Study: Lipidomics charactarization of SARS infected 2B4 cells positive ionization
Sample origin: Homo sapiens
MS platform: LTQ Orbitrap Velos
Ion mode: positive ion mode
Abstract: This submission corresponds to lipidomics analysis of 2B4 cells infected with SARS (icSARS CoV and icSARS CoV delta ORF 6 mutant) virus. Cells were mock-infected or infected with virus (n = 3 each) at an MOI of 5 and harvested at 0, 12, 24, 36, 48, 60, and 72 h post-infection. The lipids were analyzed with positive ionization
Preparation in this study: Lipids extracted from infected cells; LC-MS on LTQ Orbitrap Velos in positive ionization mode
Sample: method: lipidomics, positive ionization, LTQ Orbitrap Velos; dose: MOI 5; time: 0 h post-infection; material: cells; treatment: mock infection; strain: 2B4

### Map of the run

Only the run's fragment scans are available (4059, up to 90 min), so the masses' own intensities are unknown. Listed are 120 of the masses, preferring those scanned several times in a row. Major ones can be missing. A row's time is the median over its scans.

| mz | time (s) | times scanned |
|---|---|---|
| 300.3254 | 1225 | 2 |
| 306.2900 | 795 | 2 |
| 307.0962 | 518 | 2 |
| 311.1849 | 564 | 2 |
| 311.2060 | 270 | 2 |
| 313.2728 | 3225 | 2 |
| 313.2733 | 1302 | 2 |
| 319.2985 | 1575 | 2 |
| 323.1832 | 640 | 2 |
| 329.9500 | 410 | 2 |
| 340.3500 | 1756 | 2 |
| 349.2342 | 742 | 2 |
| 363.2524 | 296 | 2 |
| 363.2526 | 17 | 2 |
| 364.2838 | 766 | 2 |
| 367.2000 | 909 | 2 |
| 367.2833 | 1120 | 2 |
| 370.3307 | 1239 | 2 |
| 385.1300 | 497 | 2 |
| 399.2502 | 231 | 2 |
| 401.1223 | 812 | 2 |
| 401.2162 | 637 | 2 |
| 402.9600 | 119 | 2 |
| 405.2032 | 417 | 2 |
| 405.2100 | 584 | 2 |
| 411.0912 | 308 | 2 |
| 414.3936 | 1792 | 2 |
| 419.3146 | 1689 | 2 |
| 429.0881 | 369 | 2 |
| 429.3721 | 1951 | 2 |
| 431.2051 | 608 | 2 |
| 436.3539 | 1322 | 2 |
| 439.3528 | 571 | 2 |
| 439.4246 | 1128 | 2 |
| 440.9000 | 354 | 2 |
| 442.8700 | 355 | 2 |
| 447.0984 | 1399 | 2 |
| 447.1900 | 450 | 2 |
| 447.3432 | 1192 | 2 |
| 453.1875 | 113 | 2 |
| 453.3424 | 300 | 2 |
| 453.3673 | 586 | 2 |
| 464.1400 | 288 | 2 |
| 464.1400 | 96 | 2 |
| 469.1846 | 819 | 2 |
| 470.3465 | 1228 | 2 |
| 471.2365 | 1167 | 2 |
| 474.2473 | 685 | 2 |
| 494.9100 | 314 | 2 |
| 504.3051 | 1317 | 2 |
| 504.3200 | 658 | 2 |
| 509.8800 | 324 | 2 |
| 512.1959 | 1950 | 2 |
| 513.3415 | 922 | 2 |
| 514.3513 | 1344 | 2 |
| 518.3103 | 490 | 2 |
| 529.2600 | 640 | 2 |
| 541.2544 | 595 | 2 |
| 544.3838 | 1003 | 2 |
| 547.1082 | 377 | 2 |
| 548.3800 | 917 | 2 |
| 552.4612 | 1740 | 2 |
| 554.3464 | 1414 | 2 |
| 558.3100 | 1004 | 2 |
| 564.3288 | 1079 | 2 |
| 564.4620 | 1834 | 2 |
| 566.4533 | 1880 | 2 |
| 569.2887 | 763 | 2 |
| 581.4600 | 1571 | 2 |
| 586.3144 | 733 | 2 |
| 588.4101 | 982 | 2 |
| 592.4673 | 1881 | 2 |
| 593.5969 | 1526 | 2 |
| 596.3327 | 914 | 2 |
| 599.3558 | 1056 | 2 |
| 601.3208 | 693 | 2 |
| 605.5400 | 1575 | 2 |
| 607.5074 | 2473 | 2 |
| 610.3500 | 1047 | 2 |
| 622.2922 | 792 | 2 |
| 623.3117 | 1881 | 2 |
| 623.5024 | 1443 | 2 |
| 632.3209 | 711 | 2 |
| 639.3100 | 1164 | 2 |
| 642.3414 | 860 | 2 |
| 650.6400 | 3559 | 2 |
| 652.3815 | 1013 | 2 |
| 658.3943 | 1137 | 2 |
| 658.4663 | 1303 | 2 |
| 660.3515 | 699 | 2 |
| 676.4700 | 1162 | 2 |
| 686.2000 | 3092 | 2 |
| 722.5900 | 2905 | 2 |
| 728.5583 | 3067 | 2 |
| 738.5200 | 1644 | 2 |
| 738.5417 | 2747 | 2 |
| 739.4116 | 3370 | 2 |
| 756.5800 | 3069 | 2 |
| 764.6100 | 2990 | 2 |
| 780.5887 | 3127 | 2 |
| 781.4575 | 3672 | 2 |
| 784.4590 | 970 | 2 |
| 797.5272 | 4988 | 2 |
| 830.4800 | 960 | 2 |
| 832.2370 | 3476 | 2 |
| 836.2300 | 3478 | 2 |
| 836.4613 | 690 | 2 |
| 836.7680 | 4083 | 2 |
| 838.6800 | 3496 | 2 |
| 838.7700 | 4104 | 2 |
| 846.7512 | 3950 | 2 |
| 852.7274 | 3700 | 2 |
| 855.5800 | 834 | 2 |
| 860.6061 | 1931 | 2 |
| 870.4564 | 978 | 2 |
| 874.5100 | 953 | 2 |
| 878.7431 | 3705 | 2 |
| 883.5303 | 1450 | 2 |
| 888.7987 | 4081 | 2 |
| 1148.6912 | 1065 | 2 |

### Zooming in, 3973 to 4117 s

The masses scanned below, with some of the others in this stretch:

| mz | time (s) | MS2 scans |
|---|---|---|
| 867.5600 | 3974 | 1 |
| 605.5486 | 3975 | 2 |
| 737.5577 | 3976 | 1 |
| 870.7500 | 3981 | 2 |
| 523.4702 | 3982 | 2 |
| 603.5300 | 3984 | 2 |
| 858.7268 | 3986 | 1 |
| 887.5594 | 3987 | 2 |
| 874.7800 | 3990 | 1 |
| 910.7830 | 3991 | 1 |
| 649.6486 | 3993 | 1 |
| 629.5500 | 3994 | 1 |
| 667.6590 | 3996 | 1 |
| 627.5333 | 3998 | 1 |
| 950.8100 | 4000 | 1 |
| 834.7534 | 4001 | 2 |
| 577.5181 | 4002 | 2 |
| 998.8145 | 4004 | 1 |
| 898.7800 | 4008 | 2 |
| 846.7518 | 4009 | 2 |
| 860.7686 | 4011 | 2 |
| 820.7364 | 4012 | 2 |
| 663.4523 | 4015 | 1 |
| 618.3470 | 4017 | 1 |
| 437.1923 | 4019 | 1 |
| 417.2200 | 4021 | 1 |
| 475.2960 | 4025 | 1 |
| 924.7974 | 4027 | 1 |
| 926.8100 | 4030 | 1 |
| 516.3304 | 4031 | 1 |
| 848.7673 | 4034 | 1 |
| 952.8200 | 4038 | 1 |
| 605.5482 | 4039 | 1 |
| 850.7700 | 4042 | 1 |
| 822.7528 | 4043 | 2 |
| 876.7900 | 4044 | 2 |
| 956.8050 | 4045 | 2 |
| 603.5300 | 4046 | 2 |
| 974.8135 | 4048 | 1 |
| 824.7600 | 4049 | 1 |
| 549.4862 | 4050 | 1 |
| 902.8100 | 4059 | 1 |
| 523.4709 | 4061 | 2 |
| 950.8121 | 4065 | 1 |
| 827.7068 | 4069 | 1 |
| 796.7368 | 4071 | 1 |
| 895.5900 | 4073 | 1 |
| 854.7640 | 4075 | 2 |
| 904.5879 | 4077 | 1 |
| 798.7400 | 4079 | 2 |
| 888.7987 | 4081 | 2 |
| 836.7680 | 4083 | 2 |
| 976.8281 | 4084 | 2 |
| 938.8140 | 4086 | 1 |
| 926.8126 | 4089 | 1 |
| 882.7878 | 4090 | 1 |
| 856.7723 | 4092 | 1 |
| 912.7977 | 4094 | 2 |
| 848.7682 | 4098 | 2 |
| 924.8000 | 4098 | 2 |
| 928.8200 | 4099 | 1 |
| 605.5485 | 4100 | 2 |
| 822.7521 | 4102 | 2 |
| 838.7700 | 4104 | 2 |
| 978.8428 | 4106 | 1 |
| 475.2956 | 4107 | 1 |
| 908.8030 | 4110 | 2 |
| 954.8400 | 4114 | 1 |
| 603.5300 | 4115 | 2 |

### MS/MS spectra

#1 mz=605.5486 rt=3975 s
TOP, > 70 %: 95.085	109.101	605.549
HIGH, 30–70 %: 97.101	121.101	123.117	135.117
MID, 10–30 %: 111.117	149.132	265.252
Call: C39H73O4+; most likely C39H74O5 as [M+H-H2O]+. No structure assigned. Confidence 0.95.
Fragment ions: 95.085 C7H11+; 97.101 C7H13+; 109.101 C8H13+; 111.117 C8H15+; 121.101 C9H13+; 123.117 C9H15+; 135.117 C10H15+; 149.132 C11H17+; 265.252 C18H33O+; 605.549 C39H73O4+ precursor

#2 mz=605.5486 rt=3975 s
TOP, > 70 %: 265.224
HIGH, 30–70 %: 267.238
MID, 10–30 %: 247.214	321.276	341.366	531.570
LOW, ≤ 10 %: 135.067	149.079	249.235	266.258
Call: Ion formula C39H73O4+; adduct and structure open. This scan alone may not settle the call.

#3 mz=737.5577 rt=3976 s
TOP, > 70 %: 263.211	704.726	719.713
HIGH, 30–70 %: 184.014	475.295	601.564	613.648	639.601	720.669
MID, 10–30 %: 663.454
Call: Tentative composition C42H78N2O6P+. This scan alone may not settle the call.

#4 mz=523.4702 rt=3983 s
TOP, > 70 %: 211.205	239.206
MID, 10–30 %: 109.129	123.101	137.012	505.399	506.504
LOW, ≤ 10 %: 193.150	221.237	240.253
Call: Tentative composition C33H63O4+.

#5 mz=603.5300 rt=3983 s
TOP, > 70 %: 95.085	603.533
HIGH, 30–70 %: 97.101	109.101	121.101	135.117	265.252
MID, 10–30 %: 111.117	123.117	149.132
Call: C39H71O4+; most likely C39H72O5 as [M+H-H2O]+. No structure assigned. Confidence 0.96. Likely class: Glycerolipids.
Fragment ions: 95.085 C7H11+; 97.101 C7H13+; 109.101 C8H13+; 111.117 C8H15+; 121.101 C9H13+; 123.117 C9H15+; 135.117 C10H15+; 149.132 C11H17+; 265.252 C18H33O+; 603.533 C39H71O4+ precursor

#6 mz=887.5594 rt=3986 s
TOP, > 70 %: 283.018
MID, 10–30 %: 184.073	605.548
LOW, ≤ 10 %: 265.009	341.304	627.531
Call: C45H85NaO13P+; most likely C45H85O13P as [M+Na]+. No structure assigned. Confidence 0.99. Likely class: Glycerophospholipids.
Fragment ions: 283.018 C6H13NaO9P+

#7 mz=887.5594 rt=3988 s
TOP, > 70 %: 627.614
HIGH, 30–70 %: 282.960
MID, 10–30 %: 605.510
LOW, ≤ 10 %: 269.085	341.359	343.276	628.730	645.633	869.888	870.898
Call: Ion formula C45H85NaO13P+; adduct and structure open. This scan alone may not settle the call.

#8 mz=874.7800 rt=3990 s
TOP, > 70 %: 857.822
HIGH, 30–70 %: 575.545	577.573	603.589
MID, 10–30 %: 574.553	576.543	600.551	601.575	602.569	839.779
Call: Ion formula C55H104NO6+; adduct and structure open. This scan alone may not settle the call.

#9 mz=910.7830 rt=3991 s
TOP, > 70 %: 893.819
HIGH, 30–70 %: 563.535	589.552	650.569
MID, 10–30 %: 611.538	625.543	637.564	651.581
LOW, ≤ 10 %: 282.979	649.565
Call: Tentative composition C58H104NO6+.

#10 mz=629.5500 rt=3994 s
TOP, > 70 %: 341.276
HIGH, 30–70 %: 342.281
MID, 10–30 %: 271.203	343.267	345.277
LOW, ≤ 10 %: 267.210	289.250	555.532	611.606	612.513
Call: Tentative composition C41H73O4+. Much of the strong signal is not assigned to this ion.

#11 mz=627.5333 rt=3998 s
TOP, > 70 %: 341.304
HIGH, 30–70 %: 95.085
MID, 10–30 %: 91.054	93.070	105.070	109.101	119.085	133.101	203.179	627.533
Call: C41H71O4+; most likely C41H72O5 as [M+H-H2O]+. No structure assigned. Confidence 0.95. Likely class: Glycerolipids.
Fragment ions: 91.054 C7H7+; 93.070 C7H9+; 95.085 C7H11+; 105.070 C8H9+; 109.101 C8H13+; 119.085 C9H11+; 133.101 C10H13+; 203.179 C15H23+; 341.304 C21H41O3+; 627.533 C41H71O4+ precursor

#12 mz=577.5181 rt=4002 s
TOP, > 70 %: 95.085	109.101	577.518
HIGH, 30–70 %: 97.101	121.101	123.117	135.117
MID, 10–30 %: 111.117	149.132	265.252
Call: Ion formula C37H69O4+; adduct and structure open. Confidence 1.00. Likely class: Glycerolipids.
Fragment ions: 95.085 C7H11+; 97.101 C7H13+; 109.101 C8H13+; 111.117 C8H15+; 121.101 C9H13+; 123.117 C9H15+; 135.117 C10H15+; 149.132 C11H17+; 265.252 C18H33O+; 577.518 C37H69O4+ precursor

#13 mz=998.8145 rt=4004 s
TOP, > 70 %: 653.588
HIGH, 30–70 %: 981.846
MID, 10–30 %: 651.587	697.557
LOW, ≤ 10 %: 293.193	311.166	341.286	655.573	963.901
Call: Tentative composition C65H108NO6+. This scan alone may not settle the call. Confidence 0.77.
Fragment ions: 651.587 C48H75+; 697.557 C48H73O3+

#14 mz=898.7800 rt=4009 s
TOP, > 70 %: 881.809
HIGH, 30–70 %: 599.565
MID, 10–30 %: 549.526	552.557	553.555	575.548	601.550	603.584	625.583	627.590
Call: Tentative composition C57H104NO6+.

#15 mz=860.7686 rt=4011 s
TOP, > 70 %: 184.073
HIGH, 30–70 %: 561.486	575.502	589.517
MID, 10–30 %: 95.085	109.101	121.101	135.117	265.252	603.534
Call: Level 3: TG 51:3 | C54H98O6 | [M+NH4]+. Sum composition; the individual chains are not resolved.
Fragment ions: 95.085 C7H11+; 109.101 C8H13+; 121.101 C9H13+; 135.117 C10H15+; 265.252 C18H33O+; 561.486 C36H65O4+; 575.502 C37H67O4+; 589.517 C38H69O4+; 603.534 C39H71O4+

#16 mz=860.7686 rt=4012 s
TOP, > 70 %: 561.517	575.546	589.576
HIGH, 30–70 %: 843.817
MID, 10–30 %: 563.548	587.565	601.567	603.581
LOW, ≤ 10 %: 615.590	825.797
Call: Ion formula C54H102NO6+; adduct and structure open. This scan alone may not settle the call.

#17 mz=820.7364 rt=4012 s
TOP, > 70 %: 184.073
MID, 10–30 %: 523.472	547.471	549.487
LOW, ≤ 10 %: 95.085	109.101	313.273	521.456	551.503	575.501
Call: Lipid: TG 48:2 (C51H94O6, [M+NH4]+).
Fragment ions: 95.085 C7H11+; 109.101 C8H13+; 313.273 C19H37O3+; 521.456 C33H61O4+; 523.472 C33H63O4+; 547.471 C35H63O4+; 549.487 C35H65O4+; 551.503 C35H67O4+; 575.501 C37H67O4+

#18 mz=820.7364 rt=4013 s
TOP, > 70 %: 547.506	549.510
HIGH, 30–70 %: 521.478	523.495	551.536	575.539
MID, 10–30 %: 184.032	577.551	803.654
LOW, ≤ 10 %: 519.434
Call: Tentative composition C51H98NO6+. Confidence 0.52.
Fragment ions: 547.506 C36H67O3+; 575.539 C38H71O3+

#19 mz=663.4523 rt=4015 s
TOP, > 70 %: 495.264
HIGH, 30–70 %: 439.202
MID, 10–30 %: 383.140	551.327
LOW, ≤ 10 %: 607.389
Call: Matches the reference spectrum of Tris(2,4-di-tert-butylphenyl)phosphate. Formula C42H63O4P, ion [M+H]+, structure CC(C)(C)c1ccc(OP(=O)(Oc2ccc(C(C)(C)C)cc2C(C)(C)C)Oc2ccc(C(C)(C)C)cc2C(C)(C)C)c(C(C)(C)C)c1. (Organic acids and derivatives > Organic phosphoric acids and derivatives).
Fragment ions: 383.140 C22H24O4P+; 439.202 C26H32O4P+; 495.264 C30H40O4P+ (C12H24 lost); 551.327 C34H48O4P+ (C8H16 lost); 607.389 C38H56O4P+ (C4H8 lost)

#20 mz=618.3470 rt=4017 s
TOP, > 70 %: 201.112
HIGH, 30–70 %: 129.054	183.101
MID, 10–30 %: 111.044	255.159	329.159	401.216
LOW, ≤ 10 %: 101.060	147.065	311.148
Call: [M+NH4]+ of C30H48O12: (AA-BD)3 cyclic, O=C1CCCCC(=O)OCCCCOC(=O)CCCCC(=O)OCCCCOC(=O)CCCCC(=O)OCCCCO1, or an isomer much like it. Confidence 0.93. Likely class: Carboxylic acids and derivatives.
Fragment ions: 101.060 C5H9O2+; 111.044 C6H7O2+; 129.054 C6H9O3+; 147.065 C6H11O4+; 183.101 C10H15O3+; 201.112 C10H17O4+; 255.159 C14H23O4+; 311.148 C16H23O6+; 329.159 C16H25O7+; 401.216 C20H33O8+
Possible structures for C30H48O12 [M+NH4]+ (probability): (AA-BD)3 cyclic, O=C1CCCCC(=O)OCCCCOC(=O)CCCCC(=O)OCCCCOC(=O)CCCCC(=O)OCCCCO1 (41%); other (59%)

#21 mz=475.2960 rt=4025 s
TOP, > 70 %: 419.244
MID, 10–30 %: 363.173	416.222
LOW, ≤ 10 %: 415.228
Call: Ion formula C28H44O4P+; adduct and structure open. This scan alone may not settle the call. Much of the strong signal is not assigned to this ion.

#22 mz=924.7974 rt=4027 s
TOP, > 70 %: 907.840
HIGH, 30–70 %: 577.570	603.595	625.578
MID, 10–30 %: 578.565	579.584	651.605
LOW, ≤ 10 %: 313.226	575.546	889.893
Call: Tentative composition C59H106NO6+. Confidence 0.74.
Fragment ions: 577.570 C42H73+; 578.565 C41H72N+; 579.584 C42H75+; 651.605 C45H79O2+

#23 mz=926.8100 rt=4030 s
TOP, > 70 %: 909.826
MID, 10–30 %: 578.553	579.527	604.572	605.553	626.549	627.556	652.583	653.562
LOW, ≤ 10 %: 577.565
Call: Tentative composition C59H108NO6+. This scan alone may not settle the call.

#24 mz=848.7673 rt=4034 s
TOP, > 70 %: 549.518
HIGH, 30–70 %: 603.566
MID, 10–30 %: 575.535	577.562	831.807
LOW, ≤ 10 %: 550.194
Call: Ion formula C53H102NO6+; adduct and structure open. This scan alone may not settle the call. Much of the strong signal is not assigned to this ion.

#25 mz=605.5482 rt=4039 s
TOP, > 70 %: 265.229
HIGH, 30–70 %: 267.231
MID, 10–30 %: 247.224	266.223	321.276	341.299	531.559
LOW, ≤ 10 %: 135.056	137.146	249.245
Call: Ion formula C39H73O4+; adduct and structure open. This scan alone may not settle the call.

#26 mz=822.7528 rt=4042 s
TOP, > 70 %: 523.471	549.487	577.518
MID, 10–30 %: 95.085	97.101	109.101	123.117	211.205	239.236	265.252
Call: Level 3: TG 48:1 | C51H96O6 | [M+NH4]+.
Fragment ions: 95.085 C7H11+; 97.101 C7H13+; 109.101 C8H13+; 123.117 C9H15+; 211.205 C14H27O+; 239.236 C16H31O+; 265.252 C18H33O+; 523.471 C33H63O4+; 549.487 C35H65O4+; 577.518 C37H69O4+

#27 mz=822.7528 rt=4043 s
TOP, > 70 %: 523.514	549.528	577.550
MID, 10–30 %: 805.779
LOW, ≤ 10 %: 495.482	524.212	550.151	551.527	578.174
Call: Ion formula C51H100NO6+; adduct and structure open. This scan alone may not settle the call.

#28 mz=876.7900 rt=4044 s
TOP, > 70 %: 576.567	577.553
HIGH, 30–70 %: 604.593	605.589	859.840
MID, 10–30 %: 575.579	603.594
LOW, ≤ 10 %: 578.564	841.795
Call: Tentative composition C55H104NO6+. What was isolated is the M+2 isotope of that ion.

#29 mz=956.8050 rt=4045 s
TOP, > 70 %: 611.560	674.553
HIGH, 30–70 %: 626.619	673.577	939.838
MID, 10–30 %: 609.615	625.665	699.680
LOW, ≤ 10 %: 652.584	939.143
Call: Tentative composition C63H106NO5+. This scan alone may not settle the call. Confidence 0.72.
Fragment ions: 609.615 C40H81O3+; 611.560 C38H75O5+; 625.665 C45H85+; 652.584 C40H78NO5+; 673.577 C43H77O5+; 699.680 C51H87+

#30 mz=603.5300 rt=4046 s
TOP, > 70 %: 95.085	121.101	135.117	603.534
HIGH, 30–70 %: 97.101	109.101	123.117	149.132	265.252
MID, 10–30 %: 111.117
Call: C39H71O4+; most likely C39H72O5 as [M+H-H2O]+. No structure assigned. Confidence 0.96. Likely class: Glycerolipids.
Fragment ions: 95.085 C7H11+; 97.101 C7H13+; 109.101 C8H13+; 111.117 C8H15+; 121.101 C9H13+; 123.117 C9H15+; 135.117 C10H15+; 149.132 C11H17+; 265.252 C18H33O+; 603.534 C39H71O4+ precursor

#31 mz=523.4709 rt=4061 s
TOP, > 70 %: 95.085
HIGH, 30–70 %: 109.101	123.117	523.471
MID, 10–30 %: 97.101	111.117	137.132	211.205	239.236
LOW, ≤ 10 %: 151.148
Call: Ion formula C33H63O4+; adduct and structure open. Confidence 0.96. Likely class: Glycerolipids.
Fragment ions: 95.085 C7H11+; 97.101 C7H13+; 109.101 C8H13+; 111.117 C8H15+; 123.117 C9H15+; 137.132 C10H17+; 151.148 C11H19+; 211.205 C14H27O+; 239.236 C16H31O+; 523.471 C33H63O4+ precursor

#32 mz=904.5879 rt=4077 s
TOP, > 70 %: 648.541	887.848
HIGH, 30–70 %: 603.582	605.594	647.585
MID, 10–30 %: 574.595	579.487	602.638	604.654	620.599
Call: Tentative composition C47H87NO13P+.

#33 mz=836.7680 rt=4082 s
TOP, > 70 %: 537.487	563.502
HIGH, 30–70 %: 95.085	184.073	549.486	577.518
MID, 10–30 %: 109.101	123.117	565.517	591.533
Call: Level 3: TG 49:1 | C52H98O6 | [M+NH4]+. Sum composition; the individual chains are not resolved.
Fragment ions: 95.085 C7H11+; 109.101 C8H13+; 123.117 C9H15+; 537.487 C34H65O4+; 549.486 C35H65O4+; 563.502 C36H67O4+; 565.517 C36H69O4+; 577.518 C37H69O4+; 591.533 C38H71O4+

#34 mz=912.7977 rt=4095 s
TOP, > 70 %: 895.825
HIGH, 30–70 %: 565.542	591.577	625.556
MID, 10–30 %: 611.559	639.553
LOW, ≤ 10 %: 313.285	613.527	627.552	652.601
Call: Tentative composition C58H106NO6+.

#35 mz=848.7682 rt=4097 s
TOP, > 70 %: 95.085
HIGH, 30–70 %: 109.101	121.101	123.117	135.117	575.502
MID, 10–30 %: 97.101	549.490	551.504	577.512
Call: [M+NH4]+ of TG 50:2, C53H98O6 (rule-based lipid annotation).
Fragment ions: 95.085 C7H11+; 97.101 C7H13+; 109.101 C8H13+; 121.101 C9H13+; 123.117 C9H15+; 135.117 C10H15+; 551.504 C35H67O4+; 575.502 C37H67O4+

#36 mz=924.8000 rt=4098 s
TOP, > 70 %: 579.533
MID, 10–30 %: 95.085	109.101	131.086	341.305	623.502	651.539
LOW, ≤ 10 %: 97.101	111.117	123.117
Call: C59H106NO6+; most likely C59H102O6 as [M+NH4]+. No structure assigned. Confidence 1.00. Likely class: Glycerolipids.
Fragment ions: 95.085 C7H11+; 97.101 C7H13+; 109.101 C8H13+; 111.117 C8H15+; 123.117 C9H15+; 131.086 C10H11+; 341.305 C21H41O3+; 579.533 C37H71O4+; 623.502 C41H67O4+

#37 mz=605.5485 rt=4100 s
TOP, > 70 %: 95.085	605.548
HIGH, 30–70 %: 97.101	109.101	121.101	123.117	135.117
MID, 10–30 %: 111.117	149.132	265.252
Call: C39H73O4+; most likely C39H74O5 as [M+H-H2O]+. No structure assigned. Confidence 0.95.
Fragment ions: 95.085 C7H11+; 97.101 C7H13+; 109.101 C8H13+; 111.117 C8H15+; 121.101 C9H13+; 123.117 C9H15+; 135.117 C10H15+; 149.132 C11H17+; 265.252 C18H33O+; 605.548 C39H73O4+ precursor

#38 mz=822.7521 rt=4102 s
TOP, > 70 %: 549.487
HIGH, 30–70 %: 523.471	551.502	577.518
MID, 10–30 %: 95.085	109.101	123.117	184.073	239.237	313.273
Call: triacylglycerol; TG 48:1; C51H96O6; [M+NH4]+.
Fragment ions: 95.085 C7H11+; 109.101 C8H13+; 123.117 C9H15+; 239.237 C16H31O+; 313.273 C19H37O3+; 523.471 C33H63O4+; 549.487 C35H65O4+; 551.502 C35H67O4+; 577.518 C37H69O4+

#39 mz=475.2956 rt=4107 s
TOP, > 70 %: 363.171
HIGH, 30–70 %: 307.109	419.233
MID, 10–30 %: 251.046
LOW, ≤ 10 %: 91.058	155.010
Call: C28H44O4P+; most likely C28H43O4P as [M+H]+. No structure assigned. Confidence 0.99. Likely class: Organic phosphoric acids and derivatives.
Fragment ions: 251.046 C12H12O4P+; 307.109 C16H20O4P+ (C12H24 lost); 363.171 C20H28O4P+ (C8H16 lost); 419.233 C24H36O4P+ (C4H8 lost)
Possible structures for C28H43O4P [M+H]+ (probability): bis(2,4-ditert-butylphenyl) hydrogen phosphate, CC(C)(C)c1ccc(OP(=O)(O)Oc2ccc(C(C)(C)C)cc2C(C)(C)C)c(C(C)(C)C)c1 (36%); other (64%)

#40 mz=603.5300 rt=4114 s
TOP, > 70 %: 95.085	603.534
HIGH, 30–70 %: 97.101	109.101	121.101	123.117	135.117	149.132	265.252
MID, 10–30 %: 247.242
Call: C39H71O4+; most likely C39H72O5 as [M+H-H2O]+. No structure assigned. Confidence 0.96.
Fragment ions: 95.085 C7H11+; 97.101 C7H13+; 109.101 C8H13+; 121.101 C9H13+; 123.117 C9H15+; 135.117 C10H15+; 149.132 C11H17+; 247.242 C18H31+; 265.252 C18H33O+; 603.534 C39H71O4+ precursor

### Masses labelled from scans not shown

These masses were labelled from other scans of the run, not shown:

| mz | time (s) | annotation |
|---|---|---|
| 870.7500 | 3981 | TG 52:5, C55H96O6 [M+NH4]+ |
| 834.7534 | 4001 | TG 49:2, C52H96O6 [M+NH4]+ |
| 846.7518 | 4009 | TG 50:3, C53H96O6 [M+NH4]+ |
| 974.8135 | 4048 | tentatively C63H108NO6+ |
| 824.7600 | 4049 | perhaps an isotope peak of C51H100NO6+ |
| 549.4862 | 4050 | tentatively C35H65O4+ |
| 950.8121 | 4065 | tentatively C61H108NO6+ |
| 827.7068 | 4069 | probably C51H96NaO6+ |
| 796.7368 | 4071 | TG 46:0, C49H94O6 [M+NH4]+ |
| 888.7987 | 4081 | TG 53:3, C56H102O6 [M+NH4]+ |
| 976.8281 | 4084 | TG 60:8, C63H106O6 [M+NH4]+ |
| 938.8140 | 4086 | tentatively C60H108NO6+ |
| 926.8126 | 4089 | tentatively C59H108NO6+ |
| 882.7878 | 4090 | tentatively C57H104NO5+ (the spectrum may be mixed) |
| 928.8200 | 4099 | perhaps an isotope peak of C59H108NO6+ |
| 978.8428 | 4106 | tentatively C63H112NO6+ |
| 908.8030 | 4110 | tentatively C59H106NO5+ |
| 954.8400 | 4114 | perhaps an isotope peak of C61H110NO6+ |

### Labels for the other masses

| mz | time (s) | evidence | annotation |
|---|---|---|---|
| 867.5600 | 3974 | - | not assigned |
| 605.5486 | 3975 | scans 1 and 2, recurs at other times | probably C39H74O5 [M+H-H2O]+ (perhaps background, or a peak's tail) |
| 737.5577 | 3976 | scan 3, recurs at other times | tentatively C42H78N2O6P+ (perhaps background, or a peak's tail) |
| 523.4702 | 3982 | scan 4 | tentatively C33H63O4+ |
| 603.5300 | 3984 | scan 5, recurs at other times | probably C39H72O5 [M+H-H2O]+ (perhaps background, or a peak's tail) |
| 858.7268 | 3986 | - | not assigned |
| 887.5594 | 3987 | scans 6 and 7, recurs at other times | probably C45H85O13P [M+Na]+ (perhaps background, or a peak's tail) |
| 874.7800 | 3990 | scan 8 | probably C55H104NO6+ |
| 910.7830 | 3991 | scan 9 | tentatively C58H104NO6+ |
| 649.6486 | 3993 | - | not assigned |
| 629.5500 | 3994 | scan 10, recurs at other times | tentatively C41H73O4+ (the spectrum may be mixed) (perhaps background, or a peak's tail) |
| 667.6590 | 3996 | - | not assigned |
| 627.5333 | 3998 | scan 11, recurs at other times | probably C41H72O5 [M+H-H2O]+ (perhaps background, or a peak's tail) |
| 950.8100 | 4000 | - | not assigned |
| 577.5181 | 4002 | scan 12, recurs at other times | C37H69O4+ (perhaps background, or a peak's tail) |
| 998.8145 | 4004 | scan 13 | tentatively C65H108NO6+ |
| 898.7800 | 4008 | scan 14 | tentatively C57H104NO6+ |
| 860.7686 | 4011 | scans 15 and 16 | TG 51:3, C54H98O6 [M+NH4]+ |
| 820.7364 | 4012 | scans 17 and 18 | TG 48:2, C51H94O6 [M+NH4]+ |
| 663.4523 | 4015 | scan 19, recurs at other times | putatively Tris(2,4-di-tert-butylphenyl)phosphate, C42H63O4P [M+H]+, usually a lab contaminant (perhaps background, or a peak's tail) |
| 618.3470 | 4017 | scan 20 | (AA-BD)3 cyclic or an isomer, C30H48O12 [M+NH4]+, usually a lab contaminant |
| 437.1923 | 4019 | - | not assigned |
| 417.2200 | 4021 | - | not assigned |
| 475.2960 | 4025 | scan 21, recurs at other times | probably C28H44O4P+ (the spectrum may be mixed) (perhaps background, or a peak's tail) |
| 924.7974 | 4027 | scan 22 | tentatively C59H106NO6+ |
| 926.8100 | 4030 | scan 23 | tentatively C59H108NO6+ |
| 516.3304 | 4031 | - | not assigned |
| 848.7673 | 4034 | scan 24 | probably C53H102NO6+ (the spectrum may be mixed) |
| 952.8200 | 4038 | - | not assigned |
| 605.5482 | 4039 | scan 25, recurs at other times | probably C39H73O4+ (perhaps background, or a peak's tail) |
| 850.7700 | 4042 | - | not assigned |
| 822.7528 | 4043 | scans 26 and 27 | TG 48:1, C51H96O6 [M+NH4]+ |
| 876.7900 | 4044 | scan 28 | perhaps an isotope peak of C55H104NO6+ |
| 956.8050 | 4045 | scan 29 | tentatively C63H106NO5+ |
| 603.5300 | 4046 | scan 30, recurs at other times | probably C39H72O5 [M+H-H2O]+ (perhaps background, or a peak's tail) |
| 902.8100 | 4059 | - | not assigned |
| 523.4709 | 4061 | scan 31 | C33H63O4+ |
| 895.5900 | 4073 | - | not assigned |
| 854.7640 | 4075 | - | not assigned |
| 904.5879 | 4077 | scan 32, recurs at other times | tentatively C47H87NO13P+ (perhaps background, or a peak's tail) |
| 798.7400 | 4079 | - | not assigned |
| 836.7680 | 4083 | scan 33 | TG 49:1, C52H98O6 [M+NH4]+ |
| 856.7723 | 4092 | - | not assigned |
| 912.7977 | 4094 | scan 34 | tentatively C58H106NO6+ |
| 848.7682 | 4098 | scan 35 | TG 50:2, C53H98O6 [M+NH4]+ |
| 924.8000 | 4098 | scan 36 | probably C59H102O6 [M+NH4]+ |
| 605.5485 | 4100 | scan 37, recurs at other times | probably C39H74O5 [M+H-H2O]+ (perhaps background, or a peak's tail) |
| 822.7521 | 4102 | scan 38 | TG 48:1, C51H96O6 [M+NH4]+ |
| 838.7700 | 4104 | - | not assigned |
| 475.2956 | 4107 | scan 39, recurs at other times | probably C28H43O4P [M+H]+ (perhaps background, or a peak's tail) |
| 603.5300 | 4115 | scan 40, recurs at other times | probably C39H72O5 [M+H-H2O]+ (perhaps background, or a peak's tail) |